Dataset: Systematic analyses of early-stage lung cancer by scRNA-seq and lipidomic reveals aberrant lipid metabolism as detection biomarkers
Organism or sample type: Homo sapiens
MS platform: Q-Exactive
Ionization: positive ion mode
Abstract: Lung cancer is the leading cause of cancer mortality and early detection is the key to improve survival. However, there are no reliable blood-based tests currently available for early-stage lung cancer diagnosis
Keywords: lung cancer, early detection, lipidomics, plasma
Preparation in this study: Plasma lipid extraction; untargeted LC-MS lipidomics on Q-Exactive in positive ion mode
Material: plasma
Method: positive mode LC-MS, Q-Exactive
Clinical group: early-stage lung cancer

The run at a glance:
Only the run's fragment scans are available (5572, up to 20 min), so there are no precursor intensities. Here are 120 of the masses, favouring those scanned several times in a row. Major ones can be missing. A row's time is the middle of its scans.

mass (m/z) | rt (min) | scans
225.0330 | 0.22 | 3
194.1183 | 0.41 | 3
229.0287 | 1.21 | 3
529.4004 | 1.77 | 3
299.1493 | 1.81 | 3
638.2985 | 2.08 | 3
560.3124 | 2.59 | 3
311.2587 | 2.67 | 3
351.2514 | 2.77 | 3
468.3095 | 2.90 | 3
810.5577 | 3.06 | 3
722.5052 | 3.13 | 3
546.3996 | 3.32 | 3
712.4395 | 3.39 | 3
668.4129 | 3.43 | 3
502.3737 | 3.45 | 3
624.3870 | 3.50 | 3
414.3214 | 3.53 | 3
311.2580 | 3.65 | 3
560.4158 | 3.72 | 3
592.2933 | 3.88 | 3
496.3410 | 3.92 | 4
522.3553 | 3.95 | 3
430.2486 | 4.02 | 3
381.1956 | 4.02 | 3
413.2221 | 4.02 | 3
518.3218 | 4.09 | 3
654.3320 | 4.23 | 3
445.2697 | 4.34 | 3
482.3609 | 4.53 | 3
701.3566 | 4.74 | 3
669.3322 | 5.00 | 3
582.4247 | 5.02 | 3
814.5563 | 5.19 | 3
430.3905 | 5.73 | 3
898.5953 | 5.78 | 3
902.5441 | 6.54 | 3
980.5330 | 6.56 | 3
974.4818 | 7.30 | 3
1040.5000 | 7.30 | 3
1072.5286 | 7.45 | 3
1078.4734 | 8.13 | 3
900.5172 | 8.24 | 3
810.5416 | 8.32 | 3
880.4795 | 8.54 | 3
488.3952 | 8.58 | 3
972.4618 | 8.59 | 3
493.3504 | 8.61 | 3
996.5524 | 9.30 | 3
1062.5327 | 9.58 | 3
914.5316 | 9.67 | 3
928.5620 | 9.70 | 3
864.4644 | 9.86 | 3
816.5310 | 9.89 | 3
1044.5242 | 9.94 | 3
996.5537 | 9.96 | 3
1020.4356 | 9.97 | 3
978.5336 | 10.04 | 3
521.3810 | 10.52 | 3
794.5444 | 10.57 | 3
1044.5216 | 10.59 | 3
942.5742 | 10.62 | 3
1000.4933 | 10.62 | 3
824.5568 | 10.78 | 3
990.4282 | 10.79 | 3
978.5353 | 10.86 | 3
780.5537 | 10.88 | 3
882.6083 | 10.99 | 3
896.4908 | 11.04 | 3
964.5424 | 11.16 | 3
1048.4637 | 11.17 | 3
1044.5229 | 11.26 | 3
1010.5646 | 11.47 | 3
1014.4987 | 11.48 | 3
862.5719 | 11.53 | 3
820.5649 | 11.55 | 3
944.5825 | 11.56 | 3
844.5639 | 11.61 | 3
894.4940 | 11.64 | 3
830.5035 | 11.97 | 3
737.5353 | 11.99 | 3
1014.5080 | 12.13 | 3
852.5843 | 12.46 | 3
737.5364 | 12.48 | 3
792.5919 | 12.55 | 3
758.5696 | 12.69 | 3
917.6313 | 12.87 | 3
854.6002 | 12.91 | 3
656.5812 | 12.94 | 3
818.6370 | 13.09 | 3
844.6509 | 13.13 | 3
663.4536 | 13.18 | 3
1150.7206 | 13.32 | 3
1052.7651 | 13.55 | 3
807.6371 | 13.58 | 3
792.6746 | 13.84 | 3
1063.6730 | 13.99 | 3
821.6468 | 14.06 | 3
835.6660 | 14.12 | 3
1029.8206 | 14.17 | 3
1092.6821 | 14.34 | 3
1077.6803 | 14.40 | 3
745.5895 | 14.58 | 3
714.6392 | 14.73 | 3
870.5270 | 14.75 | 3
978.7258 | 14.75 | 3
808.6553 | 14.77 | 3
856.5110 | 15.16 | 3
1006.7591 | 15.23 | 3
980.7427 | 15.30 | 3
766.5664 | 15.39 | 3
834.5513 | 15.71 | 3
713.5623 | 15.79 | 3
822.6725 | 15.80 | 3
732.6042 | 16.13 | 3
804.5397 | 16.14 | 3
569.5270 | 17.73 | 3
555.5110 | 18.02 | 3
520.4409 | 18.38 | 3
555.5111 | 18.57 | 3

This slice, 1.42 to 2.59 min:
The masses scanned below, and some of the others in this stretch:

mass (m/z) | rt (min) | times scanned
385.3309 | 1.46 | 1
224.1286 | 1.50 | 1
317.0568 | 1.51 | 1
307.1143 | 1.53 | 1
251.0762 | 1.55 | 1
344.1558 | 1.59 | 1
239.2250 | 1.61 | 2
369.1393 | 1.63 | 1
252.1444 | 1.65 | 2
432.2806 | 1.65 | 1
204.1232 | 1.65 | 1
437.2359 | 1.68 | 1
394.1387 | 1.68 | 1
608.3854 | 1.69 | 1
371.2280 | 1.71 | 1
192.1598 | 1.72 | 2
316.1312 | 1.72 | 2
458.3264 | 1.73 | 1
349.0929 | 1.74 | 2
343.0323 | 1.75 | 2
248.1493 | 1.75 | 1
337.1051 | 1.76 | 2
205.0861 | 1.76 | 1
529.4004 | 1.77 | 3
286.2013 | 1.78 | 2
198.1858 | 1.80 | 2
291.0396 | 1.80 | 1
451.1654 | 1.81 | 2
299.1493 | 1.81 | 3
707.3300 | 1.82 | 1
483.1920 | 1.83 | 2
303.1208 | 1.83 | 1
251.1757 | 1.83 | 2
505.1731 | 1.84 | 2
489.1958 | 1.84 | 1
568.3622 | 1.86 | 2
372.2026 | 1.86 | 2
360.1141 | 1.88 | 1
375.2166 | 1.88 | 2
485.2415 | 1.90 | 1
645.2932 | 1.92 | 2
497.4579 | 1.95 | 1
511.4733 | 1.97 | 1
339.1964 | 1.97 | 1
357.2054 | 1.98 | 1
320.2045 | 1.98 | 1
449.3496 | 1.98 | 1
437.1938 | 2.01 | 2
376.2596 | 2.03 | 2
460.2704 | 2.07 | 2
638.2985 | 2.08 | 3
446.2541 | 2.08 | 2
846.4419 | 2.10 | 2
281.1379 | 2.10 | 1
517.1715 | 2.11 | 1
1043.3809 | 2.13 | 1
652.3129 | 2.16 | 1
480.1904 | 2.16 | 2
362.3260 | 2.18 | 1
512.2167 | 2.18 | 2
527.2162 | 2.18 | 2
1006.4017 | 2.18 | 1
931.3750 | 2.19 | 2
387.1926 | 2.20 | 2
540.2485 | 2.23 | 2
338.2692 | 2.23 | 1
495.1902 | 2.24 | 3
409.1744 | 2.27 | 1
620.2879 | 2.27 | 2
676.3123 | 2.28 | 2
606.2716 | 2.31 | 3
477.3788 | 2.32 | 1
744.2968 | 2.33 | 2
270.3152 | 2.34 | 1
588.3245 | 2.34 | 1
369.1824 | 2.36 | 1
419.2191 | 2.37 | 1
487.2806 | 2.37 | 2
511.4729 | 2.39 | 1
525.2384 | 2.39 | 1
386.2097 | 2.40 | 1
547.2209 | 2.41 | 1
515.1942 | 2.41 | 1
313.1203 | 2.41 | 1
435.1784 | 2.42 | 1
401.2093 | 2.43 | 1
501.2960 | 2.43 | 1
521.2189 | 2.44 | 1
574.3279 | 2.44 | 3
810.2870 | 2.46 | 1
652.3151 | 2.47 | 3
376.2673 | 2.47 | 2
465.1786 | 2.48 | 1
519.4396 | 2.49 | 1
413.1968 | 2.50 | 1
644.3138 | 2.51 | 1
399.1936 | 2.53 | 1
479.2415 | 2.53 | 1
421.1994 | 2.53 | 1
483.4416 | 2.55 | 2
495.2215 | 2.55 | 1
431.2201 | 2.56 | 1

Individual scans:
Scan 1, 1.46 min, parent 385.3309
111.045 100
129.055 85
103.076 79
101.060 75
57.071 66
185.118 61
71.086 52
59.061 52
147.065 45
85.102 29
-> C23H45O4+; most likely C23H44O4 as [M+H]+. No structure assigned. (p = 0.77). Likely class: Fatty Acyls.
Chance of each structure for C23H44O4 [M+H]+: CCCCCCCCCCCCCOC(=O)CCCCC(=O)OCC(C)C (in silico) 8% | CCCCCCCCCCCCCOC(=O)CCCCC(=O)OCCCC (in silico) 3% | none of these 89%
Fragment ions: 57.071 C4H9+ | 71.086 C5H11+ | 85.102 C6H13+ | 101.060 C5H9O2+ | 103.076 C5H11O2+ | 111.045 C6H7O2+ | 129.055 C6H9O3+ | 147.065 C6H11O4+ | 185.118 C10H17O3+

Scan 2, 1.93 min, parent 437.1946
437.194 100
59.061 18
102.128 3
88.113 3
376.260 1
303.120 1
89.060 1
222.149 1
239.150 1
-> Small ions: 102.128 C6H16N+, 88.113 C5H14N+, 59.061 C2H7N2+.

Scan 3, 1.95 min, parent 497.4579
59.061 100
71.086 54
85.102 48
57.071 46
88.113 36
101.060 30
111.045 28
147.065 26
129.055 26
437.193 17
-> The ion is C31H61O4+. (p = 0.95). Likely class: Fatty Acyls. This scan alone may not settle the call.
Fragment ions: 57.071 C4H9+ | 71.086 C5H11+ | 85.102 C6H13+ | 101.060 C5H9O2+ | 111.045 C6H7O2+ | 129.055 C6H9O3+ | 147.065 C6H11O4+

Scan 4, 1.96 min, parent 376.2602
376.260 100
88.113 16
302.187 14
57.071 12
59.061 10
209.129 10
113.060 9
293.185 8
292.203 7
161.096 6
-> Tentatively CC(C)(C)C(=O)Nc1cc(NC(=O)C(C)(C)C)cc(NC(=O)C(C)(C)C)c1 (C21H33N3O3, [M+H]+). (p = 0.60). Likely class: Benzene and substituted derivatives.
Chance of each structure for C21H33N3O3 [M+H]+: CC(C)(C)C(=O)Nc1cc(NC(=O)C(C)(C)C)cc(NC(=O)C(C)(C)C)c1 60% | CC(C)(C)C(=O)Nc1cccc(NC(=O)C(C)(C)C)c1NC(=O)C(C)(C)C 4% | N-[3,5-bis(2-methylbutanoylamino)phenyl]-2-methylbutanamide, CCC(C)C(=O)Nc1cc(NC(=O)C(C)CC)cc(NC(=O)C(C)CC)c1 4% | CC(C)CC(=O)Nc1cc(NC(=O)C(C)(C)C)cc(NC(=O)C(C)(C)C)c1 3% | none of these 29%
Fragment ions: 57.071 C4H9+ | 59.061 C2H7N2+ | 88.113 C5H14N+ | 113.060 C6H9O2+ | 161.096 C11H13O+ | 209.129 C11H17N2O2+ | 292.203 C16H26N3O2+ | 293.185 C16H25N2O3+ | 302.187 C17H24N3O2+ | 376.260 C21H34N3O3+ (precursor)

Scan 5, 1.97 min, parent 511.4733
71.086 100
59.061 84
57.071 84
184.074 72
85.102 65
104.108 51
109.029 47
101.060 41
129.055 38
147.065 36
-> Small ions: 104.108 C5H14NO+, 85.102 C6H13+, 71.086 C5H11+, 59.061 C2H7N2+, 57.071 C4H9+. Commonly read as 104.108 (choline), though other structures fit.

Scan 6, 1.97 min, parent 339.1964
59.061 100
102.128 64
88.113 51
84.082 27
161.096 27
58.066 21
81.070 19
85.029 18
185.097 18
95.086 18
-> Small ions: 102.128 C6H16N+, 95.086 C7H11+, 88.113 C5H14N+, 85.029 C4H5O2+, 84.082 C5H10N+, 81.070 C6H9+, 59.061 C2H7N2+, 58.066 C3H8N+. Commonly read as 84.082 (lysine or pipecolate immonium), though other structures fit.

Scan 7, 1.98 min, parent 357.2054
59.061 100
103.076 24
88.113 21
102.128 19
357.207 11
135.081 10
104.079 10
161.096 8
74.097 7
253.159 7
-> Best ion formula, uncertain: C22H29O4+. This scan alone may not settle the call. Much of the strong signal is not assigned to this ion.

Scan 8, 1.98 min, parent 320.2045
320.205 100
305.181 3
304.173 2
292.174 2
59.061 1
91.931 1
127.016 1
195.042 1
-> Mass differences fit C2H4 to 292.174. Small ions: 59.061 C2H7N2+. Formula candidates: C19H30NOS+ 0.34.

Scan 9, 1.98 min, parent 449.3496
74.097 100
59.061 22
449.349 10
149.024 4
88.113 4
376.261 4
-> Small ions: 74.097 C4H12N+, 59.061 C2H7N2+. Formula candidates: C25H45N4O3+ 0.40.

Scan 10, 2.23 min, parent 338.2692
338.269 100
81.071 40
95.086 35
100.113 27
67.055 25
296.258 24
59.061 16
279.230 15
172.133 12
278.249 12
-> The ion is C20H36NO3+. (p = 1.00).
Fragment ions: 67.055 C5H7+ | 81.071 C6H9+ | 95.086 C7H11+ | 100.113 C6H14N+ | 172.133 C9H18NO2+ | 278.249 C18H32NO+ | 296.258 C18H34NO2+ | 338.269 C20H36NO3+ (precursor)

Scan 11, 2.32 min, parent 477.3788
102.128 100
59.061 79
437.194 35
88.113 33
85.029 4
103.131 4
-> Best ion formula, uncertain: C26H53O7+. Another ion of the same compound would help confirm this. Much of the strong signal is not assigned to this ion.

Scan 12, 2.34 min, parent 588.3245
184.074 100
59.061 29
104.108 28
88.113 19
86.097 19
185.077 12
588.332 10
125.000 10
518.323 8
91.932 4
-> Small ions: 104.108 C5H14NO+, 88.113 C5H14N+, 86.097 C5H12N+, 59.061 C2H7N2+. Commonly read as 104.108 (choline), though other structures fit.

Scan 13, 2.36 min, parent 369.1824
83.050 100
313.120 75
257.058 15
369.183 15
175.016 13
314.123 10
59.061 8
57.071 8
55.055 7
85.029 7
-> Best ion formula, uncertain: C21H25N2O4+. This scan alone may not settle the call. (p = 0.71).
Fragment ions: 55.055 C4H7+ | 57.071 C4H9+ | 59.061 C2H7N2+ | 83.050 C5H7O+ | 85.029 C4H5O2+ | 257.058 C13H9N2O4+ | 313.120 C17H17N2O4+ | 369.183 C21H25N2O4+ (precursor)

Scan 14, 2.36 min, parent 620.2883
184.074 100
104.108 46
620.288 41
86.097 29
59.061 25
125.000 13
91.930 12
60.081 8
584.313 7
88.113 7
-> Small ions: 104.108 C5H14NO+, 88.113 C5H14N+, 86.097 C5H12N+, 60.081 C3H10N+, 59.061 C2H7N2+. Commonly read as 104.108 (choline), though other structures fit.

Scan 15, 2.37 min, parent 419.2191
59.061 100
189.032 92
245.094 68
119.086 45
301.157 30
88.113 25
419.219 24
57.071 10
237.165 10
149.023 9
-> Small ions: 119.086 C9H11+, 88.113 C5H14N+, 59.061 C2H7N2+, 57.071 C4H9+.

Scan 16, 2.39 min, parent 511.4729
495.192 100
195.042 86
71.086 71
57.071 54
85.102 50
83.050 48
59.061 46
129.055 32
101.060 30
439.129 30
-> The ion is C32H63O4+. (p = 0.93). Likely class: Fatty Acyls.
Fragment ions: 57.071 C4H9+ | 71.086 C5H11+ | 83.050 C5H7O+ | 85.102 C6H13+ | 101.060 C5H9O2+ | 129.055 C6H9O3+

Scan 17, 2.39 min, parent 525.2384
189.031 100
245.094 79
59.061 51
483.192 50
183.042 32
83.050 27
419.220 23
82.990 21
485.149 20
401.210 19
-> Mass differences fit C3H6 to 483.192. Small ions: 59.061 C2H7N2+.

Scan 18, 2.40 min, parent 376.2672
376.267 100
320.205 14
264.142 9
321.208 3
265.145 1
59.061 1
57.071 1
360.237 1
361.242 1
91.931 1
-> The ion is C17H39NNaO6+. Another ion of the same compound would help confirm this.

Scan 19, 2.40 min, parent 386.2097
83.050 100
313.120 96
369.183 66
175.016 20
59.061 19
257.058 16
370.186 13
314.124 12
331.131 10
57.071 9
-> Best ion formula, uncertain: C19H33NO5P+. (p = 0.64).
Fragment ions: 57.071 C4H9+ | 83.050 C5H7O+ | 175.016 C6H8O4P+ | 257.058 C11H14O5P+ | 313.120 C15H22O5P+ | 369.183 C19H30O5P+

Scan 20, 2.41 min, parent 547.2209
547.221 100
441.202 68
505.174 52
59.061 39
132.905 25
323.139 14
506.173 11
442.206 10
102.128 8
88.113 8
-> Mass differences fit C3H6 to 505.174. Small ions: 102.128 C6H16N+, 88.113 C5H14N+, 59.061 C2H7N2+.

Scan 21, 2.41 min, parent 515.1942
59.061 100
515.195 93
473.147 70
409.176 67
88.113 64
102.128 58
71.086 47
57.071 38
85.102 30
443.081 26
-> Best ion formula, uncertain: C22H38NaO8P2+. Another ion of the same compound would help confirm this.

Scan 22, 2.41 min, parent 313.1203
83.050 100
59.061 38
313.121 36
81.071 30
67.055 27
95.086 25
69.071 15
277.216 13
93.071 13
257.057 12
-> Best ion formula, uncertain: C14H21N2O4S+. This spectrum alone may not be enough to confirm it. (p = 0.65).
Chance of each structure for C14H20N2O4S [M+H]+: Methionyl-tyrosine, CSCCC(N)C(=O)NC(Cc1ccc(O)cc1)C(=O)O 40% | none of these 60%
Fragment ions: 59.061 C2H7N2+ | 67.055 C5H7+ | 69.071 C5H9+ | 81.071 C6H9+ | 83.050 C5H7O+ | 93.071 C7H9+ | 95.086 C7H11+ | 313.121 C14H21N2O4S+ (precursor)

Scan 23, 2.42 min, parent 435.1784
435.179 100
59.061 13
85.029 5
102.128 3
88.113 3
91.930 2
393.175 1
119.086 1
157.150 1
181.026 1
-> Best ion formula, uncertain: C24H28NaO6+. Another ion of the same compound would help confirm this.

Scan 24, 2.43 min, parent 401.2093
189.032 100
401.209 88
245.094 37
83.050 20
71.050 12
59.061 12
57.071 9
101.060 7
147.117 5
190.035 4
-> Best ion formula, uncertain: C20H34O6P+. (p = 0.61).
Fragment ions: 57.071 C4H9+ | 71.050 C4H7O+ | 83.050 C5H7O+ | 101.060 C5H9O2+ | 147.117 C11H15+ | 189.032 C7H10O4P+ | 245.094 C11H18O4P+ | 401.209 C20H34O6P+ (precursor)

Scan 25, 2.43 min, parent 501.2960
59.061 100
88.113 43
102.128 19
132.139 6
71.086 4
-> Small ions: 132.139 C7H18NO+, 102.128 C6H16N+, 88.113 C5H14N+, 59.061 C2H7N2+. Formula candidates: C28H41N2O6+ 0.20.

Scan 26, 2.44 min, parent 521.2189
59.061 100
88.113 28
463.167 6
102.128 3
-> Small ions: 88.113 C5H14N+, 59.061 C2H7N2+. Formula candidates: C18H37N2O15+ 0.17.

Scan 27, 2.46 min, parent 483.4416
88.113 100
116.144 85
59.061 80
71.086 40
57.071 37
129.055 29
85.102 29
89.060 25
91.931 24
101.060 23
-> Best ion formula, uncertain: C30H59O4+. This scan alone may not settle the call. Much of the strong signal is not assigned to this ion.

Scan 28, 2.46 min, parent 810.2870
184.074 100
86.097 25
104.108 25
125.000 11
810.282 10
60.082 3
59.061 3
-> Small ions: 104.108 C5H14NO+, 86.097 C5H12N+. Commonly read as 104.108 (choline), though other structures fit.

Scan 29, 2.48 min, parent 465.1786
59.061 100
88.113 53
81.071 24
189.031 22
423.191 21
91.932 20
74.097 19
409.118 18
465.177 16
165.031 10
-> Mass differences fit C4H8 to 409.118. Small ions: 88.113 C5H14N+, 81.071 C6H9+, 74.097 C4H12N+, 59.061 C2H7N2+.

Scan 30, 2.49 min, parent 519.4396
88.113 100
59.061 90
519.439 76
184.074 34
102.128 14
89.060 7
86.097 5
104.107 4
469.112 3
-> Small ions: 102.128 C6H16N+, 89.060 C4H9O2+, 88.113 C5H14N+, 86.097 C5H12N+, 59.061 C2H7N2+.

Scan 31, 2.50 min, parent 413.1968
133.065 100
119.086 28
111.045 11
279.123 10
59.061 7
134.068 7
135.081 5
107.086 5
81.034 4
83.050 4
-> C24H29O6+; most likely C24H28O6 as [M+H]+. No structure assigned. This scan alone may not settle the call. (p = 0.78).
Fragment ions: 81.034 C5H5O+ | 107.086 C8H11+ | 111.045 C6H7O2+ | 119.086 C9H11+ | 133.065 C9H9O+ | 135.081 C9H11O+ | 279.123 C15H19O5+

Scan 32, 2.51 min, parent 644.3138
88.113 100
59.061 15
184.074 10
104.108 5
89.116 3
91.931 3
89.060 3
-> Small ions: 88.113 C5H14N+, 59.061 C2H7N2+.

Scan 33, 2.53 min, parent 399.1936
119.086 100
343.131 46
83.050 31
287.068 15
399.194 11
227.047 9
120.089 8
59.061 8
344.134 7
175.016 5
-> Mass differences fit C4H8 to 343.131. Small ions: 119.086 C9H11+, 59.061 C2H7N2+.

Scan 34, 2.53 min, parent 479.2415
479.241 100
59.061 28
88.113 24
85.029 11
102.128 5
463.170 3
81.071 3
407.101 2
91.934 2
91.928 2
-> Small ions: 102.128 C6H16N+, 88.113 C5H14N+, 85.029 C4H5O2+, 81.071 C6H9+, 59.061 C2H7N2+.

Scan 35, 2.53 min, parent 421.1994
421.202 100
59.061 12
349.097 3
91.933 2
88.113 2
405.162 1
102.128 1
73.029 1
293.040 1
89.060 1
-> Formula candidates: C22H30KN4O2+ 0.62. If right, neutral C22H30N4O2, [M+K]+. If C22H30KN4O2+: fragment formulas: 102.128 C6H16N+, 88.113 C5H14N+, 73.029 C3H5O2+, 59.061 C2H7N2+.

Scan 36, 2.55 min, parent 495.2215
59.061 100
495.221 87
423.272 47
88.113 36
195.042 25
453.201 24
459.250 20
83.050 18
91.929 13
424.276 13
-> Small ions: 88.113 C5H14N+, 59.061 C2H7N2+.

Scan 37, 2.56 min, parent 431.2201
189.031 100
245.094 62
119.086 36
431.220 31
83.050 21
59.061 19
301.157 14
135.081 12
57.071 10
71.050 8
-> Small ions: 119.086 C9H11+, 71.050 C4H7O+, 59.061 C2H7N2+, 57.071 C4H9+.

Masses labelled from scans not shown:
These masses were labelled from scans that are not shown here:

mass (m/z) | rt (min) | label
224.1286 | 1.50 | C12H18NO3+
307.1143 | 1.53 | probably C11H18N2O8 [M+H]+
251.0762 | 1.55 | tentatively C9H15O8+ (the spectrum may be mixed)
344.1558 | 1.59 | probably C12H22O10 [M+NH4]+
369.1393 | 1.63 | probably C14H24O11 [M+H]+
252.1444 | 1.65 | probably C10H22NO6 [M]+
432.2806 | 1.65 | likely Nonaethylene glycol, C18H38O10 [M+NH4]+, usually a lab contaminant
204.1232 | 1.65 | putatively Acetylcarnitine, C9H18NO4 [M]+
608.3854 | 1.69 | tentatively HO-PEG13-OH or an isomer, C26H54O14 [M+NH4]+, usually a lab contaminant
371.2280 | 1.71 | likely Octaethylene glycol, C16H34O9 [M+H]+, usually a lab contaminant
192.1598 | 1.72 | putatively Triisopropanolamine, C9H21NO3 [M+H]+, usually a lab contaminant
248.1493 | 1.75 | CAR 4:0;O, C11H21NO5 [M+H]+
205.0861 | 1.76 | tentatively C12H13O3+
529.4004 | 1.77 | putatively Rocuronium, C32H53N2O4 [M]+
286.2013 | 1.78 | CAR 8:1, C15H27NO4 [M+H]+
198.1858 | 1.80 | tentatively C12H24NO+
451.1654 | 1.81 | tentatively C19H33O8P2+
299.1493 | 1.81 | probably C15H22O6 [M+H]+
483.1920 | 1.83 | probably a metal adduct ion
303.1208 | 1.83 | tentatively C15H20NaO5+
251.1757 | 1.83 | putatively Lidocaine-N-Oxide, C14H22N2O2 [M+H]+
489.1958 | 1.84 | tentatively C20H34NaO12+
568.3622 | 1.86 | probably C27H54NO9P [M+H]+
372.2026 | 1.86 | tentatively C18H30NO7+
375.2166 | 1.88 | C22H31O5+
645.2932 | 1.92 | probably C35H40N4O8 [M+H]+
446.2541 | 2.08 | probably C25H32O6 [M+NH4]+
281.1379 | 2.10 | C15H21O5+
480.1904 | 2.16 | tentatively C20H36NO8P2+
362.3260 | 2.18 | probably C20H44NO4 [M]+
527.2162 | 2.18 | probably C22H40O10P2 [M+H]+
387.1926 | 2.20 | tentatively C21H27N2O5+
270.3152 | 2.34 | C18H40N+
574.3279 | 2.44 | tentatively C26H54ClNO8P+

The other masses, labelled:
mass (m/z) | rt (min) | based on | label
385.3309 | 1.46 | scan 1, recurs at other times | probably C23H44O4 [M+H]+ (perhaps background, or a peak's tail)
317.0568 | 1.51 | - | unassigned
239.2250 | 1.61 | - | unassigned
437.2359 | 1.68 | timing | probably [M+Na]+ of the molecule that gives 432.2806 (likely Nonaethylene glycol), usually a lab contaminant
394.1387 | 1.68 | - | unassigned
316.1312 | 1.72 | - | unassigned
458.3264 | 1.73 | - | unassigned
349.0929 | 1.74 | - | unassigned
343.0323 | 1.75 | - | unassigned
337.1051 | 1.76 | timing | probably [M+K]+ of the molecule that gives 299.1493 (C15H22O6)
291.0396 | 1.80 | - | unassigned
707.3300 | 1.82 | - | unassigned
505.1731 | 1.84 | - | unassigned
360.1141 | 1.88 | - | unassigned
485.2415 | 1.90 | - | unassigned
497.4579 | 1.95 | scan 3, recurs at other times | probably C31H61O4+ (perhaps background, or a peak's tail)
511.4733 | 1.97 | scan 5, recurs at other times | unassigned (perhaps background, or a peak's tail)
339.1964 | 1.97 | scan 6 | unassigned
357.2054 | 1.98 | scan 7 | tentatively C22H29O4+ (the spectrum may be mixed)
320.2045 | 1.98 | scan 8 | unassigned
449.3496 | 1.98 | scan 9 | unassigned
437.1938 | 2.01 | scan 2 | unassigned
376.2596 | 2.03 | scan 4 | tentatively CC(C)(C)C(=O)Nc1cc(NC(=O)C(C)(C)C)cc(NC(=O)C(C)(C)C)c1, C21H33N3O3 [M+H]+, usually a lab contaminant
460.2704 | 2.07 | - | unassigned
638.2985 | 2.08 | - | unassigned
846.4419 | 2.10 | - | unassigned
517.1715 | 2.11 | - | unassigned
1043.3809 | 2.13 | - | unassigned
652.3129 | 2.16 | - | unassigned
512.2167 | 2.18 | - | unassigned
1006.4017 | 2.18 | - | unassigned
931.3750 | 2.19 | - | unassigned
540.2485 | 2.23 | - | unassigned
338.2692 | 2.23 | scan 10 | C20H36NO3+
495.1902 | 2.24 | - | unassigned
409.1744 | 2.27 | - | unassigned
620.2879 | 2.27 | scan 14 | unassigned
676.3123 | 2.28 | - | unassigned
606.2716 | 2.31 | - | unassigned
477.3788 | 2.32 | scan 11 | tentatively C26H53O7+ (the spectrum may be mixed)
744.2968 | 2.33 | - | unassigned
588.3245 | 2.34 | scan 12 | unassigned
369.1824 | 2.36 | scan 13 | tentatively C21H25N2O4+
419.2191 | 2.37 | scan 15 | unassigned
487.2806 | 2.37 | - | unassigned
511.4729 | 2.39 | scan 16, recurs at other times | C32H63O4+ (perhaps background, or a peak's tail)
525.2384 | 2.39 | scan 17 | unassigned
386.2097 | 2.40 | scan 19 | tentatively C19H33NO5P+
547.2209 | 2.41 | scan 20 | unassigned
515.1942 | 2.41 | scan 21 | tentatively C22H38NaO8P2+
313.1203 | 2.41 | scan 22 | tentatively C14H21N2O4S+
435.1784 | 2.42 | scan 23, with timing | probably [M+Na]+ of the molecule that gives 413.1968 (C24H28O6)
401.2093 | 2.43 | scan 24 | tentatively C20H34O6P+
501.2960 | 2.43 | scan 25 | unassigned
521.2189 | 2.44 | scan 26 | unassigned
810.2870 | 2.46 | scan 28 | unassigned
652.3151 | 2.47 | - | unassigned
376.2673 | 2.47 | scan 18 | probably C17H39NNaO6+
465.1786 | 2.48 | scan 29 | unassigned
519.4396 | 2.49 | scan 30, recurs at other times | unassigned (perhaps background, or a peak's tail)
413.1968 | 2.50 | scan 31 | probably C24H28O6 [M+H]+
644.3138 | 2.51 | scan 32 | unassigned
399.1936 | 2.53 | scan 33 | unassigned
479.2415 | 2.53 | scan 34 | unassigned
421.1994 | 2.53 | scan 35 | unassigned
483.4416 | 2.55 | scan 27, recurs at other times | tentatively C30H59O4+ (the spectrum may be mixed) (perhaps background, or a peak's tail)
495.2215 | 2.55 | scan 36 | unassigned
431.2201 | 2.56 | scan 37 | unassigned

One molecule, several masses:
- At 1.65 min, 2 masses probably come from one molecule, likely Nonaethylene glycol (C18H38O10), usually a lab contaminant: 432.2806 [M+NH4]+ and 437.2359 [M+Na]+.
- At 1.81 min, 2 masses probably come from one molecule, C15H22O6: 299.1493 [M+H]+ and 337.1051 [M+K]+.
- At 2.50 min, 2 masses probably come from one molecule, C24H28O6: 413.1968 [M+H]+ and 435.1784 [M+Na]+.